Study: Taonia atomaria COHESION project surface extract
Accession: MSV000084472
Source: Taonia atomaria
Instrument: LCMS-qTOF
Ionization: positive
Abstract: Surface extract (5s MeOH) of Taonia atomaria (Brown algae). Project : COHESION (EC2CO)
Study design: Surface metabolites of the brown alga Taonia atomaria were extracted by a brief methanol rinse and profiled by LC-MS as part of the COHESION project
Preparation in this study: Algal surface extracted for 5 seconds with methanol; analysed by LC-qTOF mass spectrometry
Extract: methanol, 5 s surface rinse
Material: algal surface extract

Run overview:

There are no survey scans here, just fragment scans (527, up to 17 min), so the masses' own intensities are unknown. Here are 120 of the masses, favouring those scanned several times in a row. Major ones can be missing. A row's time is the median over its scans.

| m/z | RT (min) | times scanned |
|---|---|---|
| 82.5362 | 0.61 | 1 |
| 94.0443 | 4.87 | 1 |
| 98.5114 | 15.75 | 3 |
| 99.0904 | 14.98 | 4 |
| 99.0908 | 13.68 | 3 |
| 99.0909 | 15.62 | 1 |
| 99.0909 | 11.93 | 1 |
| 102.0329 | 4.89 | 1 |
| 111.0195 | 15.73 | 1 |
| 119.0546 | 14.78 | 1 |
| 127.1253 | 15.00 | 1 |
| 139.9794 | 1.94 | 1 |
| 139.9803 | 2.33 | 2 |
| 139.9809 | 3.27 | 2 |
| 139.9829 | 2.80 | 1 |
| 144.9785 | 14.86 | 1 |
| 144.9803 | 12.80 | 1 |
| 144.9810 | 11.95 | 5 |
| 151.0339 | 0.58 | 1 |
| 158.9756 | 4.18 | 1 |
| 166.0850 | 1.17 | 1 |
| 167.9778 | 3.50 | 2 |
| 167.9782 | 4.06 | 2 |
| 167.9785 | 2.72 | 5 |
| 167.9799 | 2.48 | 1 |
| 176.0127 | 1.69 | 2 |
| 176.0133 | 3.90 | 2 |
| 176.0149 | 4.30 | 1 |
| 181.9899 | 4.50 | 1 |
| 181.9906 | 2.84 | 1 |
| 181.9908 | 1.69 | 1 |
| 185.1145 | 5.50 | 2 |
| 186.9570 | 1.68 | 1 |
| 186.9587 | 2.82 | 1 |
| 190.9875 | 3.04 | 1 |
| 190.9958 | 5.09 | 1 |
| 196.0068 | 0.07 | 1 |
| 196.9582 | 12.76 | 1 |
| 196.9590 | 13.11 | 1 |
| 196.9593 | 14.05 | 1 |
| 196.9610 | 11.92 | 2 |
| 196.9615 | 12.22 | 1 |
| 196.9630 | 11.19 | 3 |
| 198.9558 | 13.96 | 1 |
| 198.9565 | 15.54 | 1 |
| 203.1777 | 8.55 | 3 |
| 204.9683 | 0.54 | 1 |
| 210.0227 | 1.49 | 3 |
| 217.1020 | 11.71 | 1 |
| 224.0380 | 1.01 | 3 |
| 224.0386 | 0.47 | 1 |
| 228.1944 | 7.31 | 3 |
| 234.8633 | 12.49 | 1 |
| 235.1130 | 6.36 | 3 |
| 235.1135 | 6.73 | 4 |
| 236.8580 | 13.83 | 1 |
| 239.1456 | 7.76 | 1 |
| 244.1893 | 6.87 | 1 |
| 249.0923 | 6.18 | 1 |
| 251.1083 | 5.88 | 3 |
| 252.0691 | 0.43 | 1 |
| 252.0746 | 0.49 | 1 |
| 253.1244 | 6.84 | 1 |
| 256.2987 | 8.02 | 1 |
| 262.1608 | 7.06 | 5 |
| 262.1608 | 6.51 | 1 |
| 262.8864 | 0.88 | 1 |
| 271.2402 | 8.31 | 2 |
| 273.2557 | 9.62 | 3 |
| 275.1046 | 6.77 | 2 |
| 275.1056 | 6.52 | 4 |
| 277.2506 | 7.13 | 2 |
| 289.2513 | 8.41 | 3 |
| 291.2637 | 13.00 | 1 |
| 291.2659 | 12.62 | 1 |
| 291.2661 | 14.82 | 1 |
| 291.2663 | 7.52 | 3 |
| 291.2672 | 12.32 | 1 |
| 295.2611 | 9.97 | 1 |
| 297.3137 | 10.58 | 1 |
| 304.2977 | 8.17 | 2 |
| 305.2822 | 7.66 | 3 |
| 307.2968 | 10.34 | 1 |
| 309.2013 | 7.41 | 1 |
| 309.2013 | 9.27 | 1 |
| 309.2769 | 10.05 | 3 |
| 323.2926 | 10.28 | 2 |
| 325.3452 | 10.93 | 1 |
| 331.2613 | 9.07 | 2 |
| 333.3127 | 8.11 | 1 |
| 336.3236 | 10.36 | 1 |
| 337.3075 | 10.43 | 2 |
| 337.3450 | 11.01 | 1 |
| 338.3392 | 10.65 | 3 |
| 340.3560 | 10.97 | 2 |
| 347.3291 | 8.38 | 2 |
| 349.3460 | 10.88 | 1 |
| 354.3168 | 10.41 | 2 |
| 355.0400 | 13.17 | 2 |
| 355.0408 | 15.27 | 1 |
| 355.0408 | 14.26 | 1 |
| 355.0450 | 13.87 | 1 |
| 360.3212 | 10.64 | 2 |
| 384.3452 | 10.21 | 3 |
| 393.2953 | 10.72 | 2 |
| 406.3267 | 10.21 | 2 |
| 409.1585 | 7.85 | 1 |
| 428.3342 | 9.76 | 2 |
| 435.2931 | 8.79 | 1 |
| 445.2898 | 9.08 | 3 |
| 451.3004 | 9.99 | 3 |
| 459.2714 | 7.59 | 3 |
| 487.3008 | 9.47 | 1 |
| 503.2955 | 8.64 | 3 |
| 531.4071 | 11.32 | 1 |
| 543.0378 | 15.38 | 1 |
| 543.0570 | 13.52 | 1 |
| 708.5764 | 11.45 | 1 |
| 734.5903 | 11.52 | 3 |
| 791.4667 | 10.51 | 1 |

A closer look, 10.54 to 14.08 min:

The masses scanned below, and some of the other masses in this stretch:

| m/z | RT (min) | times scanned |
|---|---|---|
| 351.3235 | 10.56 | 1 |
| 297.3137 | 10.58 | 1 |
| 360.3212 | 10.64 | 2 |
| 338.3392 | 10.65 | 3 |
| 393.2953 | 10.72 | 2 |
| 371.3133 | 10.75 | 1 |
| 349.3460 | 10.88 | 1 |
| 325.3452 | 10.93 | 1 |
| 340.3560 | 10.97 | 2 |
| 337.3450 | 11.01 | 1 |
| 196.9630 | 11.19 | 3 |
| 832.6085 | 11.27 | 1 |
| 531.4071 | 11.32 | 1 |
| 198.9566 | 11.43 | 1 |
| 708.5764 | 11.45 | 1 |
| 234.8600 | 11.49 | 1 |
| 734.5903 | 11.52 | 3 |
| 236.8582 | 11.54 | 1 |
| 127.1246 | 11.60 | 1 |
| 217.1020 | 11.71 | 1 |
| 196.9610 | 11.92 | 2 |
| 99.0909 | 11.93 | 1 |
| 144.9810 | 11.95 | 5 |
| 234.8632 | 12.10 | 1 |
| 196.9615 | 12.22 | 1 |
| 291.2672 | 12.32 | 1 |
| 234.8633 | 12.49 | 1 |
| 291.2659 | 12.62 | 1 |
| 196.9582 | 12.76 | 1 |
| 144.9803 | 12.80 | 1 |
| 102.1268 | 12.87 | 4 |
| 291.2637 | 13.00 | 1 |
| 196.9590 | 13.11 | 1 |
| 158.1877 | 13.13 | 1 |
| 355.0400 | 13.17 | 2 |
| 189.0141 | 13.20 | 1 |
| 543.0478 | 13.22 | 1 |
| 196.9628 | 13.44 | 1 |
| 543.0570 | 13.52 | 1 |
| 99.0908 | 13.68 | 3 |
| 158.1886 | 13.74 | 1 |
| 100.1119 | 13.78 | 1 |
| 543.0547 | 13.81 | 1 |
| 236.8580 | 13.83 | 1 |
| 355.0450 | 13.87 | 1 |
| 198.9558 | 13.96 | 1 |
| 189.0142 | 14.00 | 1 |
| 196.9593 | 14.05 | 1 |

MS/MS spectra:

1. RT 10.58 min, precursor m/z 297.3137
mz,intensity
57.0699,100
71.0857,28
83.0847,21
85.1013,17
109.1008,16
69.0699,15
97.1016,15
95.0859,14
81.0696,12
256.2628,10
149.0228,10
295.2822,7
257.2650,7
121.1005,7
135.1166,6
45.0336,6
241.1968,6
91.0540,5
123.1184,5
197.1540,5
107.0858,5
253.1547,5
Ion C20H41O+, likely [M+H]+ of C20H40O; structure open. Estimated probability 0.85.
Fragment ions: 45.0336 C2H5O+; 57.0699 C4H9+; 69.0699 C5H9+; 71.0857 C5H11+; 81.0696 C6H9+; 83.0847 C6H11+; 85.1013 C6H13+; 95.0859 C7H11+; 97.1016 C7H13+; 109.1008 C8H13+
Chance of each structure for C20H40O [M+H]+: phytol, CC(=CCO)CCCC(C)CCCC(C)CCCC(C)C 0.26; 1-ethenoxyoctadecane, C=COCCCCCCCCCCCCCCCCCC 0.08; icos-1-en-1-ol, CCCCCCCCCCCCCCCCCCC=CO 0.03; not listed 0.63

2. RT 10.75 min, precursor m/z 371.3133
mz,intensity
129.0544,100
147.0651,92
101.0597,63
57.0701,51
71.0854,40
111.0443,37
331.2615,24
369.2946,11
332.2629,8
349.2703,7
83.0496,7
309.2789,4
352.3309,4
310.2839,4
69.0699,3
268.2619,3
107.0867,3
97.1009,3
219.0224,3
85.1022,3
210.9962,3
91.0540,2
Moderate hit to Di(2-ethylhexyl) adipate, CCC(CCCC)COC(=O)CCCCC(=O)OCC(CC)CCCC; C22H42O4 as [M+H]+. The formula is firmer than the structure. Class: Lipids and lipid-like molecules / Fatty Acyls.
Fragment ions: 57.0701 C4H9+; 69.0699 C5H9+; 71.0854 C5H11+; 101.0597 C5H9O2+; 111.0443 C6H7O2+; 129.0544 C6H9O3+; 147.0651 C6H11O4+

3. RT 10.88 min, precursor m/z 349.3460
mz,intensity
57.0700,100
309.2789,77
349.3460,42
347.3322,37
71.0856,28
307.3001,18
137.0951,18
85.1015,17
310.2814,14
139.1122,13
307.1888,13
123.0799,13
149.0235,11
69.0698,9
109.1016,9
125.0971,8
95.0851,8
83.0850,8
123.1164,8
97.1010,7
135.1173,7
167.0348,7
Losses from the precursor: C3H6 to 307.3001. Low-mass fragments fit 139.1122 C9H15O+, 135.1173 C10H15+, 125.0971 C8H13O+, 123.1164 C9H15+, 109.1016 C8H13+, 97.1010 C7H13+, 95.0851 C7H11+, 85.1015 C6H13+, 83.0850 C6H11+, 71.0856 C5H11+, 69.0698 C5H9+, 57.0700 C4H9+. No confident formula. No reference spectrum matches.

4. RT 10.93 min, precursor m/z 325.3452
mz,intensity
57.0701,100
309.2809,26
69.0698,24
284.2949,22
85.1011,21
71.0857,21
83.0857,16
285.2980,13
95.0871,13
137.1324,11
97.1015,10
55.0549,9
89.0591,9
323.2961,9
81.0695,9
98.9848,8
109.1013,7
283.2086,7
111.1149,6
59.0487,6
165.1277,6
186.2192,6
Low-mass fragments fit 109.1013 C8H13+, 97.1015 C7H13+, 89.0591 C4H9O2+, 85.1011 C6H13+, 83.0857 C6H11+, 81.0695 C6H9+, 71.0857 C5H11+, 69.0698 C5H9+, 59.0487 C3H7O+, 57.0701 C4H9+, 55.0549 C4H7+. Formula candidates: C22H45O+, score 0.41. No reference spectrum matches.

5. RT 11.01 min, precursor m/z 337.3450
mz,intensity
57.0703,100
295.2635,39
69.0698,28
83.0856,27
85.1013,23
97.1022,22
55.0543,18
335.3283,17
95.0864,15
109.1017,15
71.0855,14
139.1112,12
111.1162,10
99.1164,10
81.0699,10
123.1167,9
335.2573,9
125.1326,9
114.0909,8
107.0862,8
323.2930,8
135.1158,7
Low-mass fragments fit 125.1326 C9H17+, 123.1167 C9H15+, 111.1162 C8H15+, 109.1017 C8H13+, 107.0862 C8H11+, 99.1164 C7H15+, 95.0864 C7H11+, 85.1013 C6H13+, 83.0856 C6H11+, 81.0699 C6H9+, 71.0855 C5H11+, 69.0698 C5H9+, 57.0703 C4H9+, 55.0543 C4H7+. No confident formula. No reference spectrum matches.

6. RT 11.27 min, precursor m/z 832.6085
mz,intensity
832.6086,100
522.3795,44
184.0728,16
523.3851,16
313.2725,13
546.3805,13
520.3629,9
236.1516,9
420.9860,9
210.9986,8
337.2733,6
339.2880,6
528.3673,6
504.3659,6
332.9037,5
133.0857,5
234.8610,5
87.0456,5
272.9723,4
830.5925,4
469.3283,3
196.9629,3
No confident formula. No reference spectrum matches.

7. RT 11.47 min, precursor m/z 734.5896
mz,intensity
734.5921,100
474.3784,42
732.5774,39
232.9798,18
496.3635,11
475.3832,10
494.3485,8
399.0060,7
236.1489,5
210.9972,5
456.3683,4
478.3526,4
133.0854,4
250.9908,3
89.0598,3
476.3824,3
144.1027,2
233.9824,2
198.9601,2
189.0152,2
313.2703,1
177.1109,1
Fragments are those of a DGTS or DGTA betaine lipid. Mass fits DGTS 34:3, C44H79NO7, as [M+H]+.
Fragment ions: 144.1027 C7H14NO2+; 236.1489 C10H22NO5+; 456.3683 C26H50NO5+; 474.3784 C26H52NO6+; 478.3526 C28H48NO5+; 494.3485 C28H48NO6+; 496.3635 C28H50NO6+; 734.5921 C44H80NO7+ (precursor)

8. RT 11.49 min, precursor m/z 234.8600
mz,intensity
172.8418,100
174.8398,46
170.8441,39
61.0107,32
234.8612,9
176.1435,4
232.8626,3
Likely inorganic or metal-containing ion. Estimated probability 0.80.

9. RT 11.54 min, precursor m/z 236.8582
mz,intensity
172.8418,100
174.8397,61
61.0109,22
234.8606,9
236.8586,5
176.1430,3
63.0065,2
Likely inorganic or metal-containing ion. Estimated probability 0.80.

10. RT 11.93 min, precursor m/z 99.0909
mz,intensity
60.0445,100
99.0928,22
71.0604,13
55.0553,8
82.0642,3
Ion C5H11N2+, likely [M+H]+ of C5H10N2; structure open. Much of the strong signal is not assigned to this ion.

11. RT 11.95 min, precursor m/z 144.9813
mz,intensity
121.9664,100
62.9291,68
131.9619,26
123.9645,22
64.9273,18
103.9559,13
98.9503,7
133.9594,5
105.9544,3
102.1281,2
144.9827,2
Likely inorganic or metal-containing ion. Estimated probability 0.80.

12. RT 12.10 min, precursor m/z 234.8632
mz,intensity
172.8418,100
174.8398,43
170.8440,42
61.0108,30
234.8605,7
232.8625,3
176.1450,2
Likely inorganic or metal-containing ion. Estimated probability 0.80.

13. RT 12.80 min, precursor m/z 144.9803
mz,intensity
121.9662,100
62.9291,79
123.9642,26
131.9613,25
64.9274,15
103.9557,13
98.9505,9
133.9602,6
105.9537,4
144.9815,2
Likely inorganic or metal-containing ion. Estimated probability 0.80.

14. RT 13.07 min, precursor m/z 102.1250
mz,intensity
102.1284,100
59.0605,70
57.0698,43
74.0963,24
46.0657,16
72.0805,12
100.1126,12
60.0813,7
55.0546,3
Ion C6H16N+, likely [M+H]+ of C6H15N; structure open. Estimated probability 0.89. Class: Organonitrogen compounds.
Fragment ions: 46.0657 C2H8N+ (loss of C4H8); 55.0546 C4H7+; 57.0698 C4H9+ (loss of C2H7N); 60.0813 C3H10N+ (loss of C3H6); 72.0805 C4H10N+ (loss of C2H6); 74.0963 C4H12N+ (loss of C2H4); 102.1284 C6H16N+ (precursor)
Chance of each structure for C6H15N [M+H]+: Triethylamine, CCN(CC)CC 0.16; N,N-dimethylbutylamine, CCCCN(C)C 0.16; not listed 0.68

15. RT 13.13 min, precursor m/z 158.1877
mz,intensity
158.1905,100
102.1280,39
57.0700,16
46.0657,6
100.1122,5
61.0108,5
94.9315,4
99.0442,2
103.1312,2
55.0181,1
Ion C10H24N+, likely [M+H]+ of C10H23N; structure open. Estimated probability 0.89. Class: Organonitrogen compounds.
Fragment ions: 46.0657 C2H8N+; 57.0700 C4H9+; 100.1122 C6H14N+ (loss of C4H10); 102.1280 C6H16N+ (loss of C4H8); 158.1905 C10H24N+ (precursor)
Chance of each structure for C10H23N [M+H]+: N-butyl-N-ethylbutan-1-amine, CCCCN(CC)CCCC 0.08; N,N-dipropylbutan-1-amine, CCCCN(CCC)CCC 0.06; not listed 0.86

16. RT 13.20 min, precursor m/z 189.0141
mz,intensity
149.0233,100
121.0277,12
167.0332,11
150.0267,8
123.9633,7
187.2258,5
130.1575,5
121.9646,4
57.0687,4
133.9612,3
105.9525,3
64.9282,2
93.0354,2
Ion formula probably C8H6NaO4+. The call may need more than this one scan. Estimated probability 0.79.
Fragment ions: 121.0277 C7H5O2+ (loss of CHNaO2); 149.0233 C8H5O3+ (loss of HNaO)
Chance of each structure for C8H6O4 [M+Na]+: Terephthalic acid, O=C(O)c1ccc(C(=O)O)cc1 0.28; not listed 0.72

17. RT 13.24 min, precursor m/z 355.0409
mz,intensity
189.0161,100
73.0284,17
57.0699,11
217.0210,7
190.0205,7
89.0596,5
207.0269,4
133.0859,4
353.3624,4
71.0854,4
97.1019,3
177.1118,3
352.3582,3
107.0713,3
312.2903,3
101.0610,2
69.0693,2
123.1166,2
Low-mass fragments fit 89.0596 C4H9O2+, 73.0284 C3H5O2+, 57.0699 C4H9+. No confident formula. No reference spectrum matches.

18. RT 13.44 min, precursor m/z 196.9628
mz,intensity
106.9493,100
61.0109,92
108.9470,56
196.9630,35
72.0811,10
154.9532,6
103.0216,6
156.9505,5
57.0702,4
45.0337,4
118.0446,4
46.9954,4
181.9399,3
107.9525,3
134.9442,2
Ion formula probably C5H10BrOS+. Estimated probability 0.61.
Fragment ions: 45.0337 C2H5O+; 57.0702 C4H9+; 61.0109 C2H5S+; 103.0216 C4H7OS+ (loss of CH3Br); 106.9493 C2H4Br+ (loss of C3H6OS); 154.9532 C3H8BrS+ (loss of C2H2O); 196.9630 C5H10BrOS+ (precursor)
Chance of each structure for C5H10BrOS [M]+: C[S+](C)CC(=O)CBr (in silico) 0.05; CC(Br)C(=O)[S+](C)C (in silico) 0.04; CC(=O)C(Br)[S+](C)C (in silico) 0.03; not listed 0.88

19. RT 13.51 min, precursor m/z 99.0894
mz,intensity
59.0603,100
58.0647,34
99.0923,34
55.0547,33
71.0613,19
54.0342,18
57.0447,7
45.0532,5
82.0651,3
Ion formula C5H11N2+; adduct and structure open. Estimated probability 0.91. Class: Organonitrogen compounds.
Fragment ions: 54.0342 C3H4N+ (loss of C2H7N); 55.0547 C4H7+ (loss of CH4N2); 57.0447 C2H5N2+ (loss of C3H6); 58.0647 C3H8N+ (loss of C2H3N); 59.0603 C2H7N2+ (loss of C3H4); 71.0613 C3H7N2+ (loss of C2H4); 99.0923 C5H11N2+ (precursor)

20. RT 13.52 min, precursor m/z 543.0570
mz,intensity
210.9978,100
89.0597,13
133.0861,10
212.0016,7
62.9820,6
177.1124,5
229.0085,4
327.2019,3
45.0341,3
Low-mass fragments fit 133.0861 C6H13O3+, 89.0597 C4H9O2+. No confident formula. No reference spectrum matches.

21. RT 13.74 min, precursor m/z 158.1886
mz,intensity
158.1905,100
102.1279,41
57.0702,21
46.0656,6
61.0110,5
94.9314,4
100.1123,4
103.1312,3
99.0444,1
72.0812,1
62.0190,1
Ion C10H24N+, likely [M+H]+ of C10H23N; structure open. Estimated probability 0.89. Class: Organonitrogen compounds.
Fragment ions: 46.0656 C2H8N+; 57.0702 C4H9+; 100.1123 C6H14N+ (loss of C4H10); 102.1279 C6H16N+ (loss of C4H8); 158.1905 C10H24N+ (precursor)
Chance of each structure for C10H23N [M+H]+: N-butyl-N-ethylbutan-1-amine, CCCCN(CC)CCCC 0.08; N,N-dipropylbutan-1-amine, CCCCN(CCC)CCC 0.06; not listed 0.86

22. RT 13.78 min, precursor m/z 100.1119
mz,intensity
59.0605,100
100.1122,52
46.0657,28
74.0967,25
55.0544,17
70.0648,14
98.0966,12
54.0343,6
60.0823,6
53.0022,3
Ion C6H14N+, likely [M+H]+ of C6H13N; structure open.

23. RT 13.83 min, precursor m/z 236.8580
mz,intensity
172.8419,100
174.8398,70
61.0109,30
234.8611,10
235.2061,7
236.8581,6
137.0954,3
Likely inorganic or metal-containing ion. Estimated probability 0.80.

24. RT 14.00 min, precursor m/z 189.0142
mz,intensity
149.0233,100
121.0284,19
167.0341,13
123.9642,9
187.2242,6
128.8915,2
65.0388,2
Ion C8H6NaO4+, likely [M+Na]+ of C8H6O4; structure open. Estimated probability 0.98.
Fragment ions: 121.0284 C7H5O2+ (loss of CHNaO2); 149.0233 C8H5O3+ (loss of HNaO)
Chance of each structure for C8H6O4 [M+Na]+: Terephthalic acid, O=C(O)c1ccc(C(=O)O)cc1 0.38; Piperonylic Acid, O=C(O)c1ccc2c(c1)OCO2 0.03; 3-(5-formylfuran-2-yl)prop-2-enoic acid, O=Cc1ccc(C=CC(=O)O)o1 0.03; not listed 0.56

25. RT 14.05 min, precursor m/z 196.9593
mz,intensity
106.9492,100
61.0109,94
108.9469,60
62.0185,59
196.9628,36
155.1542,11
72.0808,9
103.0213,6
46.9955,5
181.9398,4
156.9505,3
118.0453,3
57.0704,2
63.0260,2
No confident formula. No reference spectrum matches.

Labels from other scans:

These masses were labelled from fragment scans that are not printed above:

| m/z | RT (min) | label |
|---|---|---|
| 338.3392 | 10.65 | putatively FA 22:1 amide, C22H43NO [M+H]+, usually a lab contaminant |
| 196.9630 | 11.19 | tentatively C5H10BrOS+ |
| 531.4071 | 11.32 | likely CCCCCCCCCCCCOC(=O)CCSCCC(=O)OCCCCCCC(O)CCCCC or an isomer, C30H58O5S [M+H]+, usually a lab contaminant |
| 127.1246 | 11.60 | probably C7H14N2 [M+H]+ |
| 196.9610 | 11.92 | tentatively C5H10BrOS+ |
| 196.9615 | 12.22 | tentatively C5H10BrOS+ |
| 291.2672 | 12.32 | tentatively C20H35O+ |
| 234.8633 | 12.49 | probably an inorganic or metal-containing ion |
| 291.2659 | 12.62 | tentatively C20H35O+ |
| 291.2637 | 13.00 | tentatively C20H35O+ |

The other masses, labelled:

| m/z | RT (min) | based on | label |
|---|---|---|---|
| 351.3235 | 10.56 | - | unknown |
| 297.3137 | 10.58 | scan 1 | probably C20H40O [M+H]+ |
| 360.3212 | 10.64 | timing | probably [M+Na]+ of the molecule that gives 338.3392 (putatively FA 22:1 amide), usually a lab contaminant |
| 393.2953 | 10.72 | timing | probably [M+Na]+ of the molecule that gives 371.3133 (tentatively Di(2-ethylhexyl) adipate or an isomer), usually a lab contaminant |
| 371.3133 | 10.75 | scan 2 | tentatively Di(2-ethylhexyl) adipate or an isomer, C22H42O4 [M+H]+, usually a lab contaminant |
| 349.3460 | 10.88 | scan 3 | unknown |
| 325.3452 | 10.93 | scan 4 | unknown |
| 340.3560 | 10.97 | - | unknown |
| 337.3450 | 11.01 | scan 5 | unknown |
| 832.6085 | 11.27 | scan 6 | unknown |
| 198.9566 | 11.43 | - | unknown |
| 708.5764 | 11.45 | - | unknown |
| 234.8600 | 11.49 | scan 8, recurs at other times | probably an inorganic or metal-containing ion (perhaps background, or a peak's tail) |
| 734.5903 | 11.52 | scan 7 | DGTS 34:3, C44H79NO7 [M+H]+ |
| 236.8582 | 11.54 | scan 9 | probably an inorganic or metal-containing ion |
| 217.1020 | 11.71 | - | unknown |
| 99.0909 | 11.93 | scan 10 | probably C5H10N2 [M+H]+ (the spectrum may be mixed) |
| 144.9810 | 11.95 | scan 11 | probably an inorganic or metal-containing ion |
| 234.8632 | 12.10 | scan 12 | probably an inorganic or metal-containing ion |
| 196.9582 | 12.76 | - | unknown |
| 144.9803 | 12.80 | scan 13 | probably an inorganic or metal-containing ion |
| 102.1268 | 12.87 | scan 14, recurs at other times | probably C6H15N [M+H]+ (perhaps background, or a peak's tail) |
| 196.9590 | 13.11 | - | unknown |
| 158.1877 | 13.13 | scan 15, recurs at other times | probably C10H23N [M+H]+ (perhaps background, or a peak's tail) |
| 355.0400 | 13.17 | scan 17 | unknown |
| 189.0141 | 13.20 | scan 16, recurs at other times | tentatively C8H6NaO4+ (perhaps background, or a peak's tail) |
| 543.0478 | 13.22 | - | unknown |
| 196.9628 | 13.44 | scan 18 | tentatively C5H10BrOS+ |
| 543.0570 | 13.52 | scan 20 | unknown |
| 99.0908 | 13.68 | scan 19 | C5H11N2+ |
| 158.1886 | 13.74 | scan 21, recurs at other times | probably C10H23N [M+H]+ (perhaps background, or a peak's tail) |
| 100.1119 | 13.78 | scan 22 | probably C6H13N [M+H]+ |
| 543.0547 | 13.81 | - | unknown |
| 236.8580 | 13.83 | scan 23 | probably an inorganic or metal-containing ion |
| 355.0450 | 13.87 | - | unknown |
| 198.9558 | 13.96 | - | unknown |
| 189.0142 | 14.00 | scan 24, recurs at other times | probably C8H6O4 [M+Na]+ (perhaps background, or a peak's tail) |
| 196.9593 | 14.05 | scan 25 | unknown |

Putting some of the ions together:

- At 10.65 min, 2 masses probably come from one molecule, putatively FA 22:1 amide (C22H43NO), usually a lab contaminant: 338.3392 [M+H]+ and 360.3212 [M+Na]+.
- At 10.75 min, 2 masses probably come from one molecule, tentatively Di(2-ethylhexyl) adipate or an isomer (C22H42O4), usually a lab contaminant: 371.3133 [M+H]+ and 393.2953 [M+Na]+.